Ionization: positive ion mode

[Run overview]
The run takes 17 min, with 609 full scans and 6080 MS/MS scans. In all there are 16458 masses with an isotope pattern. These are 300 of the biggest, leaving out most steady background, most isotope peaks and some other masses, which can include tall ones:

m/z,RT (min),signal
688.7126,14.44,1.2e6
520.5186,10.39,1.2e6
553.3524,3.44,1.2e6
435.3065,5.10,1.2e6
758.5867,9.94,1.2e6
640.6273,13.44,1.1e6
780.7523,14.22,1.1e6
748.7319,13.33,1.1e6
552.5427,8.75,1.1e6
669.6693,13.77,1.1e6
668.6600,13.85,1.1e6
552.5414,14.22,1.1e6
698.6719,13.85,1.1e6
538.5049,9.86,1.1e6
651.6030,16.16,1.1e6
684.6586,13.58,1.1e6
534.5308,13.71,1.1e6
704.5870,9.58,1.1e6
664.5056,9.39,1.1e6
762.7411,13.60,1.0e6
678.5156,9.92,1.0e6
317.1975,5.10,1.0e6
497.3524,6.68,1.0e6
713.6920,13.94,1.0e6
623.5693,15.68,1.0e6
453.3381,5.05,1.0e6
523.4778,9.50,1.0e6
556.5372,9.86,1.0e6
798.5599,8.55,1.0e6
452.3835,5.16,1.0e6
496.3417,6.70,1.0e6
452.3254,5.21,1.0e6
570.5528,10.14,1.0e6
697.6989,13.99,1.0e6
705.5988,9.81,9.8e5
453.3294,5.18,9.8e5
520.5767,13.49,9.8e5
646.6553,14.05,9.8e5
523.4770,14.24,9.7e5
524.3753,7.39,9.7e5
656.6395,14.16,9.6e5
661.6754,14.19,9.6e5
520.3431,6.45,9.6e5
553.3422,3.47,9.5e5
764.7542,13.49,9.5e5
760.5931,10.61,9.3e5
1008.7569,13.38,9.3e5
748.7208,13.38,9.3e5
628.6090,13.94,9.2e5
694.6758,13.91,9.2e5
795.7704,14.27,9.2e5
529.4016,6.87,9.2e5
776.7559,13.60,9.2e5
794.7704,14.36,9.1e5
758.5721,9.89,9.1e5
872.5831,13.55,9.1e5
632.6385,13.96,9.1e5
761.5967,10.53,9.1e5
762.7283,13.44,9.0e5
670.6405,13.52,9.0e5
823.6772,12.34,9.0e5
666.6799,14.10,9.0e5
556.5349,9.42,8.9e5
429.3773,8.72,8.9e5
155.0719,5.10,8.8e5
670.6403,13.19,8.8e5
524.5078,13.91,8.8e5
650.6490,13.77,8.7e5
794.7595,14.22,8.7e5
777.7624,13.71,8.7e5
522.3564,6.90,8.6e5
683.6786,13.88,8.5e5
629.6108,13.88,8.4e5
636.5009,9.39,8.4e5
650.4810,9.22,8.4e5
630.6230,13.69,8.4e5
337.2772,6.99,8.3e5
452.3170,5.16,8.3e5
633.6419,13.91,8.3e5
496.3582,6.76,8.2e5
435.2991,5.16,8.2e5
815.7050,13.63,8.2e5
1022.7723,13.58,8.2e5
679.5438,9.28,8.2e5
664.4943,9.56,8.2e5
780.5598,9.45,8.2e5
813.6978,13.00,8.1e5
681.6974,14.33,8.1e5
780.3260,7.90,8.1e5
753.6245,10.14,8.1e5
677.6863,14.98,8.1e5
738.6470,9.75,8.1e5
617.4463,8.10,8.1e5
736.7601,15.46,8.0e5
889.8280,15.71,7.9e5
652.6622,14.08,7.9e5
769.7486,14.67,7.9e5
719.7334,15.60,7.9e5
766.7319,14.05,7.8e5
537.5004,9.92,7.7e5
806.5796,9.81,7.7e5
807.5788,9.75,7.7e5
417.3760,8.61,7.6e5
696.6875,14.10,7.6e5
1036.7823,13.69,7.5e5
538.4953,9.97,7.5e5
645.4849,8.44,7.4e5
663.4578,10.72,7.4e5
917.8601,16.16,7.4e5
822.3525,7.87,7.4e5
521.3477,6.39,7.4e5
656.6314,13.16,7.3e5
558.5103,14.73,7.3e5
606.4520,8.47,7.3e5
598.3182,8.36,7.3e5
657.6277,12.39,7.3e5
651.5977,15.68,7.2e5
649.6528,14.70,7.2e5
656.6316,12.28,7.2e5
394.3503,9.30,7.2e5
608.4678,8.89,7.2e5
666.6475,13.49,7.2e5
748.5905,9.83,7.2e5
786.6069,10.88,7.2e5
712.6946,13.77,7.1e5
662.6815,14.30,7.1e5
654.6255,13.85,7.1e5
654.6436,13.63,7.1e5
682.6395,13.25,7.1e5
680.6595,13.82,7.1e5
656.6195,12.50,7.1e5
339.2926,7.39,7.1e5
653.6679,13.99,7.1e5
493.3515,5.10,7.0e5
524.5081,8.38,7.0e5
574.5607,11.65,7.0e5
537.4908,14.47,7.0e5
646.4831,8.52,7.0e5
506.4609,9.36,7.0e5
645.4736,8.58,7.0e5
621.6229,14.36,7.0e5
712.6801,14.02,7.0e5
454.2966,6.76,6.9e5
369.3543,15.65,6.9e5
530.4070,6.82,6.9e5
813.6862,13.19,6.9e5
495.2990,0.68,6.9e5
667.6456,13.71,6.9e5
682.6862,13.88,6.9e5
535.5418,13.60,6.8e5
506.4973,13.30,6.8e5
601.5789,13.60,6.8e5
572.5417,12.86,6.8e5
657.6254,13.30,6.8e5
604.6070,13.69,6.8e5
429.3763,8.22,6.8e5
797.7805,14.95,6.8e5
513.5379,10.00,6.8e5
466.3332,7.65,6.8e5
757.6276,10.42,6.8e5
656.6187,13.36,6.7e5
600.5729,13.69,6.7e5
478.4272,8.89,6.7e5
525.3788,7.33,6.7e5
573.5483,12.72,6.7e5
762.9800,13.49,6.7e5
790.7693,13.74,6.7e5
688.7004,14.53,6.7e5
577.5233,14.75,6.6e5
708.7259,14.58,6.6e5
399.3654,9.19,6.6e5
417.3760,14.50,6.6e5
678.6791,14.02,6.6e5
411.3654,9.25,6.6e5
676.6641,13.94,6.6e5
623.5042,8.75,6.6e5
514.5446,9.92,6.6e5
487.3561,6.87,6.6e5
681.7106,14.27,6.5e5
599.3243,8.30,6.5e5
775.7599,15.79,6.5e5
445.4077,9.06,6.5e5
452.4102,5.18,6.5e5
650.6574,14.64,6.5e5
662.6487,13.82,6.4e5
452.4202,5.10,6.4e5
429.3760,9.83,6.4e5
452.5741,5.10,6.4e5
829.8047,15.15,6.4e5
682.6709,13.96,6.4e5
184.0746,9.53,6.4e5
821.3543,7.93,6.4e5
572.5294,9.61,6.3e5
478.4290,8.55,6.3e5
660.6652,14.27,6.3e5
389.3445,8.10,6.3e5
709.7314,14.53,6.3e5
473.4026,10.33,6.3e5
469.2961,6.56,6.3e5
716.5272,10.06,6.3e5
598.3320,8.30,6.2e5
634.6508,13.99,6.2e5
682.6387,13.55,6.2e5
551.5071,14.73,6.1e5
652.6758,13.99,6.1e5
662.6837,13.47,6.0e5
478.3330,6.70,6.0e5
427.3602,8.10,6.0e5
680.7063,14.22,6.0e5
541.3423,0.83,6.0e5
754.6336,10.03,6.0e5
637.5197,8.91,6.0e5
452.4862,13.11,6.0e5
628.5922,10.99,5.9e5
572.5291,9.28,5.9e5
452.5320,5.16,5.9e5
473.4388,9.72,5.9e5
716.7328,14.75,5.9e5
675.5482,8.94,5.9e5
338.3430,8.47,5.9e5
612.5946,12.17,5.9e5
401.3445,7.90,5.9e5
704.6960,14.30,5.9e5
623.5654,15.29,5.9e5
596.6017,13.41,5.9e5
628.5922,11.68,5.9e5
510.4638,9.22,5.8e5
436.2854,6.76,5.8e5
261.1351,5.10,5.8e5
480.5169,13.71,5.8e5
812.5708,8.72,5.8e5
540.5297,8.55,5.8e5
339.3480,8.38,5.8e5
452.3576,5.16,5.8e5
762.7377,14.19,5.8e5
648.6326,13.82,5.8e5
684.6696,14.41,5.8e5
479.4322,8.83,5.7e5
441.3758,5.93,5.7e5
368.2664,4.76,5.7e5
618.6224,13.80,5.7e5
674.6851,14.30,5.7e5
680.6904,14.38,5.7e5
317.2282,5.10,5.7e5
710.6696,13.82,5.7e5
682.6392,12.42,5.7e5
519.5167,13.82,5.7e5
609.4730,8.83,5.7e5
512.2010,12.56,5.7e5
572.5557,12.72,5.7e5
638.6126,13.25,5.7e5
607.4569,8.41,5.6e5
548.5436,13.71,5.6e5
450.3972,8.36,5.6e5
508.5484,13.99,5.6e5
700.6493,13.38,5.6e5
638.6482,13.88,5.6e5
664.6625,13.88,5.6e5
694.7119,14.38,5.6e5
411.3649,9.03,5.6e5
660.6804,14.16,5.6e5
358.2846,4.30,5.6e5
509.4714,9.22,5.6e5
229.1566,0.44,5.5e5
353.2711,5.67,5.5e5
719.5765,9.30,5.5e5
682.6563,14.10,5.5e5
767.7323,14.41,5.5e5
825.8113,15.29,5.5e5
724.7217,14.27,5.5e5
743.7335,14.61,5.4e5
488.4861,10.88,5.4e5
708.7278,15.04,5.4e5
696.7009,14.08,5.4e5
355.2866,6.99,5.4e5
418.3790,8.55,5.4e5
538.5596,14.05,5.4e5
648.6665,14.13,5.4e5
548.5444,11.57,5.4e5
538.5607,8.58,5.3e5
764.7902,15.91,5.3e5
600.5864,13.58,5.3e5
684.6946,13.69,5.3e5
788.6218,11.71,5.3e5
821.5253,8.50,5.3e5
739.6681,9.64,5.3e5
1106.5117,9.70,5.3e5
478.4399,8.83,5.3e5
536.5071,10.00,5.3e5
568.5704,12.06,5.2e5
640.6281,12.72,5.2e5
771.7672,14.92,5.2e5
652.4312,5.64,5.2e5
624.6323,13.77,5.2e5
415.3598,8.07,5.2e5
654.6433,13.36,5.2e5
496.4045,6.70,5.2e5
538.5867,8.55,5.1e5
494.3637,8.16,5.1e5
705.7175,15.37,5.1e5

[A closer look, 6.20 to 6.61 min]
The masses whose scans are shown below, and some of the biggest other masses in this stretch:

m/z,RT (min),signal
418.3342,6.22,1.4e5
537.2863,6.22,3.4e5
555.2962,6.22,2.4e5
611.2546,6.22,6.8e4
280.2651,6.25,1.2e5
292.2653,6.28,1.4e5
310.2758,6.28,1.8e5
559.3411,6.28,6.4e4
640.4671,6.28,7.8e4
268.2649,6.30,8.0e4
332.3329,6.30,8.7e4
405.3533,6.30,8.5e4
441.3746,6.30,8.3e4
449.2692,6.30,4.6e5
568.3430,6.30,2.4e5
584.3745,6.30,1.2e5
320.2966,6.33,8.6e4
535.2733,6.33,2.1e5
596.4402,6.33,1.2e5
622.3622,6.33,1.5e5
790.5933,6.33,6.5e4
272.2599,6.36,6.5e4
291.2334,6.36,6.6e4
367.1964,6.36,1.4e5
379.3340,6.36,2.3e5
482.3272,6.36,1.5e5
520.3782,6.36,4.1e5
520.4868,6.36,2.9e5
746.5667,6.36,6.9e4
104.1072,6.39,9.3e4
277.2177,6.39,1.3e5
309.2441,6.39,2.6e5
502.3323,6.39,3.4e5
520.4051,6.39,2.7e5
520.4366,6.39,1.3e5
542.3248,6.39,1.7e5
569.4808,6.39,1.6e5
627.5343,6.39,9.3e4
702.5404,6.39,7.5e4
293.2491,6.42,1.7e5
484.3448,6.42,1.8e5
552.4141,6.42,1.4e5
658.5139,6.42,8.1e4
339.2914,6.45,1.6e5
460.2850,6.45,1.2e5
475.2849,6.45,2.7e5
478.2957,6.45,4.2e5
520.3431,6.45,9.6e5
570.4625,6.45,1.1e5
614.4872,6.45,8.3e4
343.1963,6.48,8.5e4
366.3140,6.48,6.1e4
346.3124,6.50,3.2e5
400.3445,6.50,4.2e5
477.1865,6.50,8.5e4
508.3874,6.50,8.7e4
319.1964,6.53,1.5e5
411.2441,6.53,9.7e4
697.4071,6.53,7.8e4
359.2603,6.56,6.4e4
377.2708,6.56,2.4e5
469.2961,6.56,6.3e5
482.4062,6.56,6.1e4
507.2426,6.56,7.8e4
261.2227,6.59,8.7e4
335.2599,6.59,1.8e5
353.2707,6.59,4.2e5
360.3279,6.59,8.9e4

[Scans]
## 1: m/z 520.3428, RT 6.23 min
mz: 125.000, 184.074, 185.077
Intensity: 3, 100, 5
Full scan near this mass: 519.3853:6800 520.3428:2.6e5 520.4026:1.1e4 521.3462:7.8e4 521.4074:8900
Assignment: Likely the lipid LPC 18:2 (C26H50NO7P, [M+H]+). Confidence 0.84.
Peak formulas, by exact mass:
184.074 C5H15NO4P+

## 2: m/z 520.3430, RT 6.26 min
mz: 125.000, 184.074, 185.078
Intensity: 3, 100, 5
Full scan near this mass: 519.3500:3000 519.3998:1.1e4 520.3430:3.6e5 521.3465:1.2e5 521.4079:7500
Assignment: Likely the lipid LPC 18:2 (C26H50NO7P, [M+H]+). Confidence 0.84.
Peak formulas, by exact mass:
184.074 C5H15NO4P+

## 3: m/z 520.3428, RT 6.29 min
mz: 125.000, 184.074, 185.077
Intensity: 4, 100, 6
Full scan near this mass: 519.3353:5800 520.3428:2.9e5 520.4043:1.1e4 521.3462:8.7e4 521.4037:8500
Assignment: Ion C26H51NO7P+, likely [M+H]+ of C26H50NO7P; structure open. Confidence 0.96. Class: Glycerophospholipids.
Peak formulas, by exact mass:
184.074 C5H15NO4P+

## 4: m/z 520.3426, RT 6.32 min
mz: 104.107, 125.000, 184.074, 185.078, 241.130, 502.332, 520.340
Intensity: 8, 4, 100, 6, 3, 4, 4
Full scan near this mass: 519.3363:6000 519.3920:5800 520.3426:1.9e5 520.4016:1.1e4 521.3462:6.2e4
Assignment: Level 3: LPC 18:2 | C26H50NO7P | [M+H]+. The chain is known only by its carbons and double bonds.
Peak formulas, by exact mass:
104.107 C5H14NO+
184.074 C5H15NO4P+
520.340 C26H51NO7P+ (precursor)

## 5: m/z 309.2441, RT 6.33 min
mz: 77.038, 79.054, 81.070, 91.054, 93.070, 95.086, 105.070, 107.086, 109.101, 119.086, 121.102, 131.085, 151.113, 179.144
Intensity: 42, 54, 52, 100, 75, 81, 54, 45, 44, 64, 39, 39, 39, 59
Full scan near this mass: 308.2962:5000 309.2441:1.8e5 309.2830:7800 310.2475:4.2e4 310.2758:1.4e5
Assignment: The ion is C19H33O3+. Confidence 0.99.
Peak formulas, by exact mass:
77.038 C6H5+
79.054 C6H7+
81.070 C6H9+
91.054 C7H7+
93.070 C7H9+
95.086 C7H11+
105.070 C8H9+
107.086 C8H11+
109.101 C8H13+
119.086 C9H11+
121.102 C9H13+
131.085 C10H11+
151.113 C10H15O+
179.144 C12H19O+

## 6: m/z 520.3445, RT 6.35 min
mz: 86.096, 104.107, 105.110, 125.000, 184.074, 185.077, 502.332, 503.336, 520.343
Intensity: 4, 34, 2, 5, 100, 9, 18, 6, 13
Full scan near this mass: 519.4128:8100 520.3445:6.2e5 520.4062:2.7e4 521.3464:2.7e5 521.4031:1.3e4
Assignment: LPC 18:2, C26H50NO7P, [M+H]+; lysophosphatidylcholine by its class-specific fragments.
Peak formulas, by exact mass:
104.107 C5H14NO+
125.000 C2H6O4P+
184.074 C5H15NO4P+
502.332 C26H49NO6P+ loss of H2O
520.343 C26H51NO7P+ (precursor)

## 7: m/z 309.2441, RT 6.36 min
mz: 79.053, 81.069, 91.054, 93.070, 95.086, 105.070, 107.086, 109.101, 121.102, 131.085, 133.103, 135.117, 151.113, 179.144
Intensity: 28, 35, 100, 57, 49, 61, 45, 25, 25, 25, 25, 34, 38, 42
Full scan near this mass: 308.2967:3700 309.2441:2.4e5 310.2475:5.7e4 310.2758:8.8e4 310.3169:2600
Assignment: The ion is C19H33O3+. Confidence 0.99.
Peak formulas, by exact mass:
81.069 C6H9+
91.054 C7H7+
93.070 C7H9+
95.086 C7H11+
105.070 C8H9+
107.086 C8H11+
109.101 C8H13+
121.102 C9H13+
131.085 C10H11+
135.117 C10H15+
151.113 C10H15O+
179.144 C12H19O+

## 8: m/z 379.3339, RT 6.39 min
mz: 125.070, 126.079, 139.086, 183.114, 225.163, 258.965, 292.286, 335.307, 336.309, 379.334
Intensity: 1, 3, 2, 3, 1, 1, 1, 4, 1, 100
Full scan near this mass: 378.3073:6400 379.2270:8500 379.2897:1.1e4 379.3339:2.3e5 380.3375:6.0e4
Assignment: Ranked ion formulas (unconfirmed): C23H43N2O2+, score 0.35. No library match.

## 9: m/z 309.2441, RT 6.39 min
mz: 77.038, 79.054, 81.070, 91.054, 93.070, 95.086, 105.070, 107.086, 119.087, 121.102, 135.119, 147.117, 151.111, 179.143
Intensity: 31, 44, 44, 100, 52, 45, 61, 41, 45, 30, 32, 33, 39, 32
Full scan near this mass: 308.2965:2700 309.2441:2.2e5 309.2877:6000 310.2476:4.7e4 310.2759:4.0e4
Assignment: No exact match. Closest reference: FA 18:1;O2 ([M+H-H2O]+ 297.2424), shifted by +12.0000 (+C). (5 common, 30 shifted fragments) That gives C19H33O3+. The link is tentative.
Peak formulas, by exact mass:
79.054 C6H7+
81.070 C6H9+
91.054 C7H7+
93.070 C7H9+
95.086 C7H11+
105.070 C8H9+
107.086 C8H11+
119.087 C9H11+
121.102 C9H13+
147.117 C11H15+
151.111 C10H15O+

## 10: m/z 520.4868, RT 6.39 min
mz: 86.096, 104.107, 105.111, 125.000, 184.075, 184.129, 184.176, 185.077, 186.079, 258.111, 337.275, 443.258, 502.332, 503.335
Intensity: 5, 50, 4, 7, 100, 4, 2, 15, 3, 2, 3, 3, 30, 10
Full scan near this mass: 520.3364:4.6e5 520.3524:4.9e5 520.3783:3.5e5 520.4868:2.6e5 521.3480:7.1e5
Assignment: By mass alone: 104.107 C5H14NO+, 86.096 C5H12N+. Possible markers: 104.107 (choline). Ranked ion formulas (unconfirmed): C32H62N3O2+, score 0.08. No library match. The spectrum may be mixed.

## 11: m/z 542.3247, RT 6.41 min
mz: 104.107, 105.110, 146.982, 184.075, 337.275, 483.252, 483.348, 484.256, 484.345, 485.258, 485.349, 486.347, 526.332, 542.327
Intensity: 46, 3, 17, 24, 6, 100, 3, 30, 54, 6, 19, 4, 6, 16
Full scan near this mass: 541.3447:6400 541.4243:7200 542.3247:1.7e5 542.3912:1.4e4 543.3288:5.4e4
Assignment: Appears at about the same time as scan 1, and the two masses fit one molecule, C26H50NO7P, as [M+H]+ there and [M+Na]+ here. That would make the ion C26H50NNaO7P+.
Peak formulas, by exact mass:
104.107 C5H14NO+
146.982 C2H5NaO4P+
483.252 C23H41NaO7P+ loss of C3H9N
542.327 C26H50NNaO7P+ (precursor)

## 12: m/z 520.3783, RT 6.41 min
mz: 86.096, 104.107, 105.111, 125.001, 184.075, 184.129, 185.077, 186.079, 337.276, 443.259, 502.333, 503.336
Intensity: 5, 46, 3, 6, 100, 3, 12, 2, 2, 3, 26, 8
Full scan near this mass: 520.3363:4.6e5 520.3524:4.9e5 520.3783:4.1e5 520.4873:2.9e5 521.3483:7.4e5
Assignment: Ion C27H55NO6P+, likely [M+H]+ of C27H54NO6P; structure open. Confidence 0.70. Class: Glycerophospholipids. The spectrum may be mixed.
Peak formulas, by exact mass:
86.096 C5H12N+
104.107 C5H14NO+
125.001 C2H6O4P+
184.075 C5H15NO4P+

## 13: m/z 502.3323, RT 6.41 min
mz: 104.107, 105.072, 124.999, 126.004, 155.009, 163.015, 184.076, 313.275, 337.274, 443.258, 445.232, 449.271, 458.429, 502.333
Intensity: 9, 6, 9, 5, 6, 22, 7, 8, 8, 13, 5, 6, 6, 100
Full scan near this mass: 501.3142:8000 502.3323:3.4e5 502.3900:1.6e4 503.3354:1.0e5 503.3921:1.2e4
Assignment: Comes out with scan 6, which has this ion among its fragments, so it may be a piece broken off in the ion source. Without that clue: The ion is C26H49NO6P+. This ion alone may not settle the call. Confidence 0.98.
Peak formulas, by exact mass:
104.107 C5H14NO+
124.999 C2H6O4P+
163.015 C5H8O4P+
184.076 C12H10NO+
313.275 C19H37O3+
337.274 C21H37O3+
443.258 C23H40O6P+ loss of C3H9N
502.333 C26H49NO6P+ (precursor)

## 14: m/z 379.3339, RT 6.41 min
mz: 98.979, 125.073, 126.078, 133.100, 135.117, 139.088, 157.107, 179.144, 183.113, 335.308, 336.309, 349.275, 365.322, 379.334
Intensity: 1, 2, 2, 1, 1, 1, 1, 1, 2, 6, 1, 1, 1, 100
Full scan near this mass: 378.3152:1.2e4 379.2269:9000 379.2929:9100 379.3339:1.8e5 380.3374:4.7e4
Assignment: By mass alone: 139.088 C7H11N2O+, 135.117 C10H15+. Ranked ion formulas (unconfirmed): C23H43N2O2+, score 0.32. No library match.

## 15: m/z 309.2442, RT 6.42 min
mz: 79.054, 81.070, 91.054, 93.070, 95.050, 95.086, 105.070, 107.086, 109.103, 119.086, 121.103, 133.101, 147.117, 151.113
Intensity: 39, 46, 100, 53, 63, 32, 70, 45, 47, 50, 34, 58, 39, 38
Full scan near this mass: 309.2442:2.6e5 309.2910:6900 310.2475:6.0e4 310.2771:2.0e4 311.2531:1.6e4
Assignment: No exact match. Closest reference: FA 18:1;O2 ([M+H-H2O]+ 297.2424), shifted by +12.0000 (+C). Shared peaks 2, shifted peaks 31. Ion formula C19H33O3+. The scaffold is a hypothesis.
Peak formulas, by exact mass:
79.054 C6H7+
81.070 C6H9+
91.054 C7H7+
93.070 C7H9+
95.050 C6H7O+
95.086 C7H11+
105.070 C8H9+
107.086 C8H11+
109.103 C8H13+
119.086 C9H11+
121.103 C9H13+
133.101 C10H13+
147.117 C11H15+

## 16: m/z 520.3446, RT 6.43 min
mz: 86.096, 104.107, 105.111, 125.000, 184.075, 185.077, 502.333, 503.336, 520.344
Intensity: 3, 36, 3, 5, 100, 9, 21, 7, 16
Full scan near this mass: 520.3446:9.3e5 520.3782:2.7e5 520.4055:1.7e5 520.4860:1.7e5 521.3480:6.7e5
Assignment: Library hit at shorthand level: LPC 18:2 | C26H50NO7P | [M+H]+. Class: lysophosphatidylcholine.
Peak formulas, by exact mass:
86.096 C5H12N+
104.107 C5H14NO+
125.000 C2H6O4P+
184.075 C5H15NO4P+
502.333 C26H49NO6P+ loss of H2O
520.344 C26H51NO7P+ (precursor)

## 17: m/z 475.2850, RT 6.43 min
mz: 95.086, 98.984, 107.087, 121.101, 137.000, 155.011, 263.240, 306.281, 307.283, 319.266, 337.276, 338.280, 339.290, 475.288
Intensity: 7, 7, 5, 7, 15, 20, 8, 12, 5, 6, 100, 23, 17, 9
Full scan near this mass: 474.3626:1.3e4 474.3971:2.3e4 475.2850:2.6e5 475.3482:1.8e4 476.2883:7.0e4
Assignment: Tentative composition C24H44O7P+. Confidence 0.50.
Peak formulas, by exact mass:
95.086 C7H11+
98.984 H4O4P+
107.087 C8H11+
121.101 C9H13+
137.000 C3H6O4P+
155.011 C3H8O5P+
319.266 C21H35O2+
337.276 C21H37O3+
339.290 C21H39O3+
475.288 C24H44O7P+ (precursor)

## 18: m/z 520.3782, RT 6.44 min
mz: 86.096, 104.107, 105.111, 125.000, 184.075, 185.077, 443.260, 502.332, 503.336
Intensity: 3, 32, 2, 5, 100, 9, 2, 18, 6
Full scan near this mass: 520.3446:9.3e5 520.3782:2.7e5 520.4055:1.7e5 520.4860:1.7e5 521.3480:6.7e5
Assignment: Ion C27H55NO6P+, likely [M+H]+ of C27H54NO6P; structure open. Confidence 0.71. Class: Glycerophospholipids. The spectrum may be mixed.
Peak formulas, by exact mass:
104.107 C5H14NO+
125.000 C2H6O4P+
184.075 C5H15NO4P+

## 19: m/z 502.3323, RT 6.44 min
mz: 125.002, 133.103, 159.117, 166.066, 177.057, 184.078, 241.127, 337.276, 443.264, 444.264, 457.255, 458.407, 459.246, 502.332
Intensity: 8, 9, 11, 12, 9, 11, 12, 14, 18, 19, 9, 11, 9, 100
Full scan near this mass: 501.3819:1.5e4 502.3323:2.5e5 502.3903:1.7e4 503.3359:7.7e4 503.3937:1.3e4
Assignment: Appears at about the same time as scan 6, which has this ion among its fragments, so it may be a piece formed before the scan. Going by this scan only: The ion is C26H49NO6P+. This ion alone may not settle the call.

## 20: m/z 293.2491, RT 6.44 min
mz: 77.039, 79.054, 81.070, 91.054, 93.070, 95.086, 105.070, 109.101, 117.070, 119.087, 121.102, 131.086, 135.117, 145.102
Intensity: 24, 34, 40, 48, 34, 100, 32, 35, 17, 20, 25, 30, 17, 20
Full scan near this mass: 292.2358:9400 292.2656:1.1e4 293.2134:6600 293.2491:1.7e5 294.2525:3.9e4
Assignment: The ion is C19H33O2+. Confidence 1.00. Class: Fatty Acyls.
Peak formulas, by exact mass:
77.039 C6H5+
79.054 C6H7+
81.070 C6H9+
91.054 C7H7+
93.070 C7H9+
95.086 C7H11+
105.070 C8H9+
109.101 C8H13+
117.070 C9H9+
121.102 C9H13+
131.086 C10H11+
135.117 C10H15+
145.102 C11H13+

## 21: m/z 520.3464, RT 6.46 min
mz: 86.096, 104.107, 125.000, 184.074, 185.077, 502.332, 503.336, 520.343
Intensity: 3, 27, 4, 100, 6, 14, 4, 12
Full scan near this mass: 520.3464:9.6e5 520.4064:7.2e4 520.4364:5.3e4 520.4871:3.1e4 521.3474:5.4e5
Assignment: Ion C26H51NO7P+, likely [M+H]+ of C26H50NO7P; structure open. Confidence 0.98. Class: Glycerophospholipids.
Peak formulas, by exact mass:
104.107 C5H14NO+
184.074 C5H15NO4P+
502.332 C26H49NO6P+ loss of H2O
520.343 C26H51NO7P+ (precursor)

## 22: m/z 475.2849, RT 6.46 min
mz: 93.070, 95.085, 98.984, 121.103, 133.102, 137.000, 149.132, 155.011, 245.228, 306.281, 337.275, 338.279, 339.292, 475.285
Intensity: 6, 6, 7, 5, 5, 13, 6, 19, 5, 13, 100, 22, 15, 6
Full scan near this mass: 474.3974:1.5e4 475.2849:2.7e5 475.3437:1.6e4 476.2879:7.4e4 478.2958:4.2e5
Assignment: Tentative composition C24H44O7P+. Confidence 0.50.
Peak formulas, by exact mass:
93.070 C7H9+
95.085 C7H11+
98.984 H4O4P+
121.103 C9H13+
133.102 C10H13+
137.000 C3H6O4P+
149.132 C11H17+
155.011 C3H8O5P+
245.228 C18H29+
337.275 C21H37O3+
339.292 C21H39O3+
475.285 C24H44O7P+ (precursor)

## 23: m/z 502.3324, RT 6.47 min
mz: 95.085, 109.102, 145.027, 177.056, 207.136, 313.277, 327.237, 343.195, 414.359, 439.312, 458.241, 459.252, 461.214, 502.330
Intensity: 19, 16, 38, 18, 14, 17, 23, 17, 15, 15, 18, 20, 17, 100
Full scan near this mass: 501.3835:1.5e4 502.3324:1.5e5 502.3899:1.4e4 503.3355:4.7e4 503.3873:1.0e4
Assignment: Appears at about the same time as scan 6, whose fragments include this mass, so it may be a piece formed before the scan. From this scan alone: The ion is C26H49NO6P+. This ion alone may not settle the call.

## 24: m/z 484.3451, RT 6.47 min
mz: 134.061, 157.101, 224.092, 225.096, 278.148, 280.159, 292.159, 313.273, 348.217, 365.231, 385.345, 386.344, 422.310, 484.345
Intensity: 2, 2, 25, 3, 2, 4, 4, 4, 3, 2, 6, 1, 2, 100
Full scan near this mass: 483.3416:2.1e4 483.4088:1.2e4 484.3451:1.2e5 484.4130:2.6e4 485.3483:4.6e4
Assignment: By mass alone: 157.101 C12H13+. No confident formula. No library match.

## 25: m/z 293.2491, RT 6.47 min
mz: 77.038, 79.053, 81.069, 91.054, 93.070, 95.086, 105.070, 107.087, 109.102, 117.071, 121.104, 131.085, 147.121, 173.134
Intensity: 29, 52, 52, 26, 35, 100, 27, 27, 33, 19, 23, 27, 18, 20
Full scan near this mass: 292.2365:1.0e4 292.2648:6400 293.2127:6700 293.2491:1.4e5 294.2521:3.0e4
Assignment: Ion C19H33O2+, likely [M+H]+ of C19H32O2; structure open. Confidence 0.80.
Peak formulas, by exact mass:
77.038 C6H5+
81.069 C6H9+
91.054 C7H7+
93.070 C7H9+
95.086 C7H11+
105.070 C8H9+
107.087 C8H11+
109.102 C8H13+
117.071 C9H9+
131.085 C10H11+

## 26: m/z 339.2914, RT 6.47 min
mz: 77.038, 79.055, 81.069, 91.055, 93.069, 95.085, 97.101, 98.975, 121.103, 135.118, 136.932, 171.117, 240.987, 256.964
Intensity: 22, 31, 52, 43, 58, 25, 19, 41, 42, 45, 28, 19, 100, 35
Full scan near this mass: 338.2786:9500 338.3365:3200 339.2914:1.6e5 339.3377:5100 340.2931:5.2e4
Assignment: By mass alone: 135.118 C10H15+, 97.101 C7H13+, 91.055 C7H7+, 79.055 C6H7+, 77.038 C6H5+. Possible markers: 91.055 (benzyl or tropylium). No confident formula. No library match.

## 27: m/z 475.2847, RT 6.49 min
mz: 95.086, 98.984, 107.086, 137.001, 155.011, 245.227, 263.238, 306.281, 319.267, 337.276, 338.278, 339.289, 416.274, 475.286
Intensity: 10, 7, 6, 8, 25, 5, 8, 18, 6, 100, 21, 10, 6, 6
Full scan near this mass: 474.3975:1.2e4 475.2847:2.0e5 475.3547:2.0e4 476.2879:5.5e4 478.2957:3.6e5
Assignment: Tentative composition C24H44O7P+. Confidence 0.50.
Peak formulas, by exact mass:
95.086 C7H11+
98.984 H4O4P+
107.086 C8H11+
137.001 C3H6O4P+
155.011 C3H8O5P+
245.227 C18H29+
263.238 C18H31O+
337.276 C21H37O3+
339.289 C21H39O3+
475.286 C24H44O7P+ (precursor)

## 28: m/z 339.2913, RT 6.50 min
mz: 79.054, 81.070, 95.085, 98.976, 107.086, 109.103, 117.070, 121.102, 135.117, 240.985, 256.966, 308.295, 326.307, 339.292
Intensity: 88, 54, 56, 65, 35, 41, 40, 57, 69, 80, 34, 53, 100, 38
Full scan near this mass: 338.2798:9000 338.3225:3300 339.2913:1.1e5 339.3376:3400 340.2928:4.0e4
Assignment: Tentative composition C21H39O3+. This spectrum alone may not be enough to confirm it. Much of the strong signal is not assigned to this ion.

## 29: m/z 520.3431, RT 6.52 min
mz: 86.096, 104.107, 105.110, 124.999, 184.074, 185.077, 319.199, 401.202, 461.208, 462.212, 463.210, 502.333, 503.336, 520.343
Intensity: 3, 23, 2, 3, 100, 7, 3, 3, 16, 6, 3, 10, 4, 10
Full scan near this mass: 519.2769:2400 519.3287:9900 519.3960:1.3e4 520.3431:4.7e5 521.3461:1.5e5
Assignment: lysophosphatidylcholine; LPC 18:2; C26H50NO7P; [M+H]+.
Peak formulas, by exact mass:
104.107 C5H14NO+
184.074 C5H15NO4P+
502.333 C26H49NO6P+ loss of H2O
520.343 C26H51NO7P+ (precursor)

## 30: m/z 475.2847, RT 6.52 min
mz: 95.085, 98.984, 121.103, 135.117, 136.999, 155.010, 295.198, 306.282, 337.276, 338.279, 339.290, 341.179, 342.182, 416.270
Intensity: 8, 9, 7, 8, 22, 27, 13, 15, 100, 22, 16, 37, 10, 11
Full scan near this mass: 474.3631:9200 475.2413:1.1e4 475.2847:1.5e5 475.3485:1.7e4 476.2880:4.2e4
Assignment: Tentative composition C24H44O7P+. Confidence 0.50.
Peak formulas, by exact mass:
95.085 C7H11+
98.984 H4O4P+
121.103 C9H13+
135.117 C10H15+
155.010 C3H8O5P+
337.276 C21H37O3+
339.290 C21H39O3+

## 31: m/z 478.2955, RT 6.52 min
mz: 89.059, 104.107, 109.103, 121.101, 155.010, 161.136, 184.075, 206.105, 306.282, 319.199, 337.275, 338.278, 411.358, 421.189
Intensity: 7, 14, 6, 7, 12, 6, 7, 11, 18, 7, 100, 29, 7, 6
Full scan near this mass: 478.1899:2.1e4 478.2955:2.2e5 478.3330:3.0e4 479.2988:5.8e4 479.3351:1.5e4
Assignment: The ion is C23H45NO7P+. Confidence 0.99. Class: Glycerophospholipids.
Peak formulas, by exact mass:
89.059 C4H9O2+
104.107 C5H14NO+
121.101 C9H13+
155.010 C3H8O5P+
184.075 C5H15NO4P+
306.282 C20H36NO+
337.275 C21H37O3+

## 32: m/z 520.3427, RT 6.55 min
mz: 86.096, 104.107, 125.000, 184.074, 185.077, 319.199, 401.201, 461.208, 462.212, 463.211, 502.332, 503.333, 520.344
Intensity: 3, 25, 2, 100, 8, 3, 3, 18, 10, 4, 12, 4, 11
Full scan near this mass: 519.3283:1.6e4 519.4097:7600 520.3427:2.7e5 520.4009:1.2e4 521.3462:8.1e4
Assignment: LPC 18:2, C26H50NO7P, [M+H]+; lysophosphatidylcholine by its class-specific fragments. The chain is known only by its carbons and double bonds.
Peak formulas, by exact mass:
104.107 C5H14NO+
184.074 C5H15NO4P+
502.332 C26H49NO6P+ loss of H2O
520.344 C26H51NO7P+ (precursor)

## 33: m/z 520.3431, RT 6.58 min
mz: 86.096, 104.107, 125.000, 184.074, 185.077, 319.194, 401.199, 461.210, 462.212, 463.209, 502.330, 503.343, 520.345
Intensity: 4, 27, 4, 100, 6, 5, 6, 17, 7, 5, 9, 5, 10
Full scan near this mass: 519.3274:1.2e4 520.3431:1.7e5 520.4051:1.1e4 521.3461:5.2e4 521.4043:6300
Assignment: LPC 18:2, C26H50NO7P, [M+H]+; lysophosphatidylcholine by its class-specific fragments. The chain is known only by its carbons and double bonds.
Peak formulas, by exact mass:
86.096 C5H12N+
104.107 C5H14NO+
184.074 C5H15NO4P+
502.330 C26H49NO6P+ loss of H2O
520.345 C26H51NO7P+ (precursor)

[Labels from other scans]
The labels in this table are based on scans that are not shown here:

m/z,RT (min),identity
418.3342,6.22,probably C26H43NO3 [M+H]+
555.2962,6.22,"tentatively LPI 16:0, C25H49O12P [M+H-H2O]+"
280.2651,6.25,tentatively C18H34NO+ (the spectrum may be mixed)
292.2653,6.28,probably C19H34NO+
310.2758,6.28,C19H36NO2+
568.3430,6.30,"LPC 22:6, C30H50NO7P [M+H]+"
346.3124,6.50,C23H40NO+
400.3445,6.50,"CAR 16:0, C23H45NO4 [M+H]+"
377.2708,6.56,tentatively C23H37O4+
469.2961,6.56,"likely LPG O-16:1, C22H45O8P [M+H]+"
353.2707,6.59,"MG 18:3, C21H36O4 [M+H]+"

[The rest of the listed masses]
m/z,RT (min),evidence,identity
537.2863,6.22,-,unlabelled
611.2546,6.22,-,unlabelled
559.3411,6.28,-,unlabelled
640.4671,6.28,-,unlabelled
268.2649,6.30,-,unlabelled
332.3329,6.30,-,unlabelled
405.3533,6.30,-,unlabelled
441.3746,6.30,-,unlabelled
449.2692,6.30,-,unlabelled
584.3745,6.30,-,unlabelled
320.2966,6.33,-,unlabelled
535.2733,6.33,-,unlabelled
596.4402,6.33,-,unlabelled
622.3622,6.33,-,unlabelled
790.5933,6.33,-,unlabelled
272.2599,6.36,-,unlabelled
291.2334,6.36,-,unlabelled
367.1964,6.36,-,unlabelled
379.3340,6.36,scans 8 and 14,unlabelled
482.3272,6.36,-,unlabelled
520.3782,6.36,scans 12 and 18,probably C27H54NO6P [M+H]+ (the spectrum may be mixed)
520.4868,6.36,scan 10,unlabelled
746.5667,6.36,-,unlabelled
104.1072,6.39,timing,probably an in-source fragment of the molecule that gives 502.3323 (C26H49NO6P+)
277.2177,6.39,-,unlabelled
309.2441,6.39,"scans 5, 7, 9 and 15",C19H33O3+
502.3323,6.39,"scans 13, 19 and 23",probably C26H49NO6P+
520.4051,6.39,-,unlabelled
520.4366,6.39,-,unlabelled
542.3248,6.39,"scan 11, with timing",probably [M+Na]+ of the molecule that gives 520.3431 (likely LPC 18:2)
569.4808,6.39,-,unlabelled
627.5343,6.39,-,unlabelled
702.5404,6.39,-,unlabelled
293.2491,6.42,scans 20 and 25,probably C19H32O2 [M+H]+
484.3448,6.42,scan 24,unlabelled
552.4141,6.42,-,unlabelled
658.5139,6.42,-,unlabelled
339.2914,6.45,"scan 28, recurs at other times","tentatively C21H39O3+ (the spectrum may be mixed) (perhaps background, or a peak's tail)"
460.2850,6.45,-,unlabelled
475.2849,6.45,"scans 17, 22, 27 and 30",tentatively C24H44O7P+
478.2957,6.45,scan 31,C23H45NO7P+
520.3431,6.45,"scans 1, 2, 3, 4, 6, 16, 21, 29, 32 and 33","likely LPC 18:2, C26H50NO7P [M+H]+"
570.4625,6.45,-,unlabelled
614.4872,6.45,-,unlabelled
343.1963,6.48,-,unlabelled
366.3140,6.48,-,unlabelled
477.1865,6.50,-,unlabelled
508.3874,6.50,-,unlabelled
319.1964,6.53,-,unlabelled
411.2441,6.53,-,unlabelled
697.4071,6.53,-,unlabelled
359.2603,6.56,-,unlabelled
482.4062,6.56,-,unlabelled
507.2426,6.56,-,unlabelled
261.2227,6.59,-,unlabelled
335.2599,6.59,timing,probably [M+H-H2O]+ of the molecule that gives 353.2707 (MG 18:3)
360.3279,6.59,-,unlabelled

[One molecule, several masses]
- At 6.45 min, 2 masses probably come from one molecule, likely LPC 18:2 (C26H50NO7P): 520.3431 [M+H]+ and 542.3248 [M+Na]+.
- At 6.59 min, 2 masses probably come from one molecule, MG 18:3 (C21H36O4): 353.2707 [M+H]+ and 335.2599 [M+H-H2O]+.